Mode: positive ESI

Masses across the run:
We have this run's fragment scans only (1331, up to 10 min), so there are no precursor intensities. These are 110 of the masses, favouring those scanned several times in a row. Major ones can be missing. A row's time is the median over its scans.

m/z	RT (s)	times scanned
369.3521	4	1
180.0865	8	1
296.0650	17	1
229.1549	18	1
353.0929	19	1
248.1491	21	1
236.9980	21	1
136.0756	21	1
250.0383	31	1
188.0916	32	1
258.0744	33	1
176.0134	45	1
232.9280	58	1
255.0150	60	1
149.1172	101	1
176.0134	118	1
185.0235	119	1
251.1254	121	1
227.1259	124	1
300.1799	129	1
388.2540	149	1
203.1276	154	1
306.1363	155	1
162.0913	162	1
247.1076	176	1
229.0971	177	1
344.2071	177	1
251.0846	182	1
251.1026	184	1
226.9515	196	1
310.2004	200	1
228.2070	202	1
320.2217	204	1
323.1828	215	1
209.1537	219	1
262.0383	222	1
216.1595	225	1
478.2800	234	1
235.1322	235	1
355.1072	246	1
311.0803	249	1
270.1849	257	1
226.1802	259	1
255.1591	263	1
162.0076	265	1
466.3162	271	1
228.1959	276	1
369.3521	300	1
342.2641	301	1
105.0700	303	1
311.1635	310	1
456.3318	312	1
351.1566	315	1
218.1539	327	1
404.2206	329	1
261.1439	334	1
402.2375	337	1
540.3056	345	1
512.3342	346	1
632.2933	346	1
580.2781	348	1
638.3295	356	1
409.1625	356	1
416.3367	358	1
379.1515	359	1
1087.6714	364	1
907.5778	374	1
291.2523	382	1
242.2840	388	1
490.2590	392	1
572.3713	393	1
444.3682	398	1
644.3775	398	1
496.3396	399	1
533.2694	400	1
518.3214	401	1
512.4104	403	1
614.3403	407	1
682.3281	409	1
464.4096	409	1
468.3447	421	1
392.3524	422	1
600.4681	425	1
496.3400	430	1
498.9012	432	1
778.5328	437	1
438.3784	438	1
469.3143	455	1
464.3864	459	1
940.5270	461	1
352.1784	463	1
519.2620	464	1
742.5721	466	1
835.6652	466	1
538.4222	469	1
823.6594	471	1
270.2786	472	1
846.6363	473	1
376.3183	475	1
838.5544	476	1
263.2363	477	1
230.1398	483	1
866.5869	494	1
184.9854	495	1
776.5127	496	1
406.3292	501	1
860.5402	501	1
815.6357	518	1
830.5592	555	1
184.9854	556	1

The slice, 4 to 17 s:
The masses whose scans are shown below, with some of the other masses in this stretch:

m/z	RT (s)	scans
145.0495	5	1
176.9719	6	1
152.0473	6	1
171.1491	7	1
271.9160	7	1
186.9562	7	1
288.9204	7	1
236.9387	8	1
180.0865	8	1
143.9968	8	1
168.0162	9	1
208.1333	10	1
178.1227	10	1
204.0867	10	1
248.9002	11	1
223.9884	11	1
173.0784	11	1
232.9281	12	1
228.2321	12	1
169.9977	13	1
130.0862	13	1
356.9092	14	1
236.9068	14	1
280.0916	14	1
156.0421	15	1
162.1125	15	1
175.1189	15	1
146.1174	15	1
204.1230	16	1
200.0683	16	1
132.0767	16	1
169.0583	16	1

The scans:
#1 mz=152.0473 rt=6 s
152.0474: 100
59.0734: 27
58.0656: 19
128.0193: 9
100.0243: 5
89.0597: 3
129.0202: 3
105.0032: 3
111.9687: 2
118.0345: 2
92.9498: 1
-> Small ions: 89.0597 C4H9O2+, 58.0656 C3H8N+.

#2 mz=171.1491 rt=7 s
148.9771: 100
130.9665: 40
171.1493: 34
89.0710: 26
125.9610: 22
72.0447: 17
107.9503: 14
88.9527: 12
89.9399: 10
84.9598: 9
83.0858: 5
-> Ion formula probably C9H19N2O+. Much of the strong signal is not assigned to this ion.

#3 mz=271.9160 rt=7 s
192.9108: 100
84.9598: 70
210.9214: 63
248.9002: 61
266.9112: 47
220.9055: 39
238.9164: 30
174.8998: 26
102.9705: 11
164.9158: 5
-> Likely inorganic or metal-containing ion.

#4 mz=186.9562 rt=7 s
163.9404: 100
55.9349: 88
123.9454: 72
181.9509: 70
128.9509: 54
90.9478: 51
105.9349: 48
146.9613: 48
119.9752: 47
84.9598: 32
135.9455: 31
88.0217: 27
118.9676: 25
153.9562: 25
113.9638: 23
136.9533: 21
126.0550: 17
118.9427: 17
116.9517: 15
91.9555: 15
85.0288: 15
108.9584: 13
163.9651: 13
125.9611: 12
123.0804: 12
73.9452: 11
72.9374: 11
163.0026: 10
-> Likely inorganic or metal-containing ion.

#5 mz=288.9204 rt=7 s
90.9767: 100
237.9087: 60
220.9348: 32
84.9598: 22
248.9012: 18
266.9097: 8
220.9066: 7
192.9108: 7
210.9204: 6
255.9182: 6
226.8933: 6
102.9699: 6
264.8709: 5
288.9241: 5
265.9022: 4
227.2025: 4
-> Likely inorganic or metal-containing ion.

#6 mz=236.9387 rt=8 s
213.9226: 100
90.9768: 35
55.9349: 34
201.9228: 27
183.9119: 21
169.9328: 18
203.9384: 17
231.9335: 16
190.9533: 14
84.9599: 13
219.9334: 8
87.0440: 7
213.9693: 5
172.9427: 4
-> Likely inorganic or metal-containing ion.

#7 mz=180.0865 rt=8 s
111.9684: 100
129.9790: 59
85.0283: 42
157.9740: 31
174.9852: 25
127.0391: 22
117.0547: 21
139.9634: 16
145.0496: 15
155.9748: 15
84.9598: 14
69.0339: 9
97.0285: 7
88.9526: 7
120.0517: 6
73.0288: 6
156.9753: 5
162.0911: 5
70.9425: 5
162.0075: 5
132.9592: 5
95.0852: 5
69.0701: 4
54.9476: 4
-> Ion formula probably C6H14NO5+. Much of the strong signal is not assigned to this ion.

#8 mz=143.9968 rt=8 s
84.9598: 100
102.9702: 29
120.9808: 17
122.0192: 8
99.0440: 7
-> Likely inorganic or metal-containing ion.

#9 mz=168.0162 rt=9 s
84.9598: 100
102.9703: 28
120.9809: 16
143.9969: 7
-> Likely inorganic or metal-containing ion.

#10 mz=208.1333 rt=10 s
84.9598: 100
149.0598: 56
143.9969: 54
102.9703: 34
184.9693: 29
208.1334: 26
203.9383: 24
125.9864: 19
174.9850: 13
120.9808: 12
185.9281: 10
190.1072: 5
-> Ion formula probably C12H18NO2+. Much of the strong signal is not assigned to this ion.

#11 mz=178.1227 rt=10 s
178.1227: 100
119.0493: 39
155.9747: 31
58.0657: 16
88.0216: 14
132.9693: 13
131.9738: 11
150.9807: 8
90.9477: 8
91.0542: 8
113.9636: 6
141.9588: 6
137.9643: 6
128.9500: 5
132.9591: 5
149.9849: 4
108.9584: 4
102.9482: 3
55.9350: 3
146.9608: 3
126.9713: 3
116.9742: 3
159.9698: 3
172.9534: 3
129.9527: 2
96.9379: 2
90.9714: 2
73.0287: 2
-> The ion is C11H16NO+.

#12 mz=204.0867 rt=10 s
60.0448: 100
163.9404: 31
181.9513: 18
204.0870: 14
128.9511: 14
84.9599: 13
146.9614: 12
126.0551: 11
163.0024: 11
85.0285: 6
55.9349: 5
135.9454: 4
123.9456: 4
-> The ion is C8H14NO5+. This scan alone may not settle the call.
Fragment ions:
204.0870: C8H14NO5+ (precursor)
126.0551: C6H8NO2+ (loss of C2H6O3)
85.0285: C4H5O2+
60.0448: C2H6NO+
Possible structures (probability):
N-Acetyl-glucopyranosylamine, CC(=O)NC1OC(CO)C(O)C(O)C1O as [M+H-H2O]+, p=0.09
CC(=O)NC1=CC(O)C(O)C(CO)O1 as [M+H]+, p=0.05
other, p=0.86

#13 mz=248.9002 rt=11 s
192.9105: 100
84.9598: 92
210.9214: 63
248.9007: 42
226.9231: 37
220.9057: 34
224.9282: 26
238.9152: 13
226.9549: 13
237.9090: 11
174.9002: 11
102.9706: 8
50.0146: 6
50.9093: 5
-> Likely inorganic or metal-containing ion.

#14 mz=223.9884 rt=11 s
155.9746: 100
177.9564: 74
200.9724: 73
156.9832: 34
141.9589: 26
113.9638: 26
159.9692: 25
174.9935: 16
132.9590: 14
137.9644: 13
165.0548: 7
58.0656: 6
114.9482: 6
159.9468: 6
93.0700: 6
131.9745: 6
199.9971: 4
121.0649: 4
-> Likely inorganic or metal-containing ion.

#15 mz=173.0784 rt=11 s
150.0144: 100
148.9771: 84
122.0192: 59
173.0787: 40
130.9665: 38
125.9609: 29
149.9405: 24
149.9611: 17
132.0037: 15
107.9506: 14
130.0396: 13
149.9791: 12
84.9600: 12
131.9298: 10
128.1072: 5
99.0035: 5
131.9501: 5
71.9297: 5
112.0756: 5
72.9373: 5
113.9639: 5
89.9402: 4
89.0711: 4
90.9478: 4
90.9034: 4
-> Likely inorganic or metal-containing ion. This scan alone may not settle the call.

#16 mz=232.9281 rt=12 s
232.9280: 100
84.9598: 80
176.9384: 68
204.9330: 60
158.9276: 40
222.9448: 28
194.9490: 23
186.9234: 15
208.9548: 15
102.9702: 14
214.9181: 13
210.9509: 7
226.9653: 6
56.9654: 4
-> Likely inorganic or metal-containing ion.

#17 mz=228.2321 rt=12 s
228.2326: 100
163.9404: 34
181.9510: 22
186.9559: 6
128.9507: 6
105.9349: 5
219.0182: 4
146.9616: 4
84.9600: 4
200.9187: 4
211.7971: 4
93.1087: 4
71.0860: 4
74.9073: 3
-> Likely inorganic or metal-containing ion.

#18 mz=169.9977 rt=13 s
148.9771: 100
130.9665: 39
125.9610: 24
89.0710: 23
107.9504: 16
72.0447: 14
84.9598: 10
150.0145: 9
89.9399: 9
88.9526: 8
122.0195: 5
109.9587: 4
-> Likely inorganic or metal-containing ion.

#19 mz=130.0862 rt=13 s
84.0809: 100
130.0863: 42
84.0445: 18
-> Tentatively Pipecolic acid, O=C(O)C1CCCCN1 (C6H11NO2, [M+H]+). Likely class: Carboxylic acids and derivatives.
Fragment ions:
130.0863: C6H12NO2+ (precursor)
84.0809: C5H10N+ (loss of CH2O2)
84.0445: C4H6NO+ (loss of C2H6O)
Possible structures for C6H11NO2 [M+H]+ (probability):
Pipecolic acid, O=C(O)C1CCCCN1, p=0.69
other, p=0.31

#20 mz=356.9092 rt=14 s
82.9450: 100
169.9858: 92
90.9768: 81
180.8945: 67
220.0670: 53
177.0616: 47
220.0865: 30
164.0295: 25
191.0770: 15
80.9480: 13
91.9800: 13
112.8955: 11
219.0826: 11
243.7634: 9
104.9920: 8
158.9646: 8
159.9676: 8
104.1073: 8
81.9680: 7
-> Likely inorganic or metal-containing ion. This scan alone may not settle the call.

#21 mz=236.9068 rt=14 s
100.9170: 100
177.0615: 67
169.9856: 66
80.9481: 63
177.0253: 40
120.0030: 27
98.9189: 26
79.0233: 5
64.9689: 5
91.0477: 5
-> Likely inorganic or metal-containing ion. This scan alone may not settle the call.

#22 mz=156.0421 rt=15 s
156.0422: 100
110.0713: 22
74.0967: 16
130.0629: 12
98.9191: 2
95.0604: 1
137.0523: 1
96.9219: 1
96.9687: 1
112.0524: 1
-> Likely inorganic or metal-containing ion. This scan alone may not settle the call.

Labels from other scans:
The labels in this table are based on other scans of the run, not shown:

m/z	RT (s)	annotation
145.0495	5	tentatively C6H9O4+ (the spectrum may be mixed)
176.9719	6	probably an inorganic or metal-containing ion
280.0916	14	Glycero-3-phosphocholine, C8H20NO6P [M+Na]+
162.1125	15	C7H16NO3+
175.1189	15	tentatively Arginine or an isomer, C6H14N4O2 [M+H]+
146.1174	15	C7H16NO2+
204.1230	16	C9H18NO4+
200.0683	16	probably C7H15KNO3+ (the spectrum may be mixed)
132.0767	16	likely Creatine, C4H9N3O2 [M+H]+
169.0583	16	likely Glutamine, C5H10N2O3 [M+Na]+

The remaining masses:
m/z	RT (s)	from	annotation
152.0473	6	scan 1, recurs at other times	unassigned (perhaps background, or a peak's tail)
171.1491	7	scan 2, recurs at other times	tentatively C9H19N2O+ (the spectrum may be mixed) (perhaps background, or a peak's tail)
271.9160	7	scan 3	probably an inorganic or metal-containing ion
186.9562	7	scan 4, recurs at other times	probably an inorganic or metal-containing ion (perhaps background, or a peak's tail)
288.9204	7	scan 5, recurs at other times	probably an inorganic or metal-containing ion (perhaps background, or a peak's tail)
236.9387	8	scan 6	probably an inorganic or metal-containing ion
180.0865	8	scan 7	tentatively C6H14NO5+ (the spectrum may be mixed)
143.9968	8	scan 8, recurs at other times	probably an inorganic or metal-containing ion (perhaps background, or a peak's tail)
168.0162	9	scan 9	probably an inorganic or metal-containing ion
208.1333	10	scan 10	tentatively C12H18NO2+ (the spectrum may be mixed)
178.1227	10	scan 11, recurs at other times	probably C11H16NO+ (perhaps background, or a peak's tail)
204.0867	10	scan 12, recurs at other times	probably C8H14NO5+ (perhaps background, or a peak's tail)
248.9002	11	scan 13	probably an inorganic or metal-containing ion
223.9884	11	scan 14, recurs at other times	probably an inorganic or metal-containing ion (perhaps background, or a peak's tail)
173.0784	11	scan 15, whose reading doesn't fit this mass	unassigned
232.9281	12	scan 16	probably an inorganic or metal-containing ion
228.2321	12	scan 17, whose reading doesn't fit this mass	unassigned
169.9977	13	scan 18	probably an inorganic or metal-containing ion
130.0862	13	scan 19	tentatively Pipecolic acid, C6H11NO2 [M+H]+
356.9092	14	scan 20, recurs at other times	probably an inorganic or metal-containing ion (perhaps background, or a peak's tail)
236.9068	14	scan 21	probably an inorganic or metal-containing ion
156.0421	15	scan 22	probably an inorganic or metal-containing ion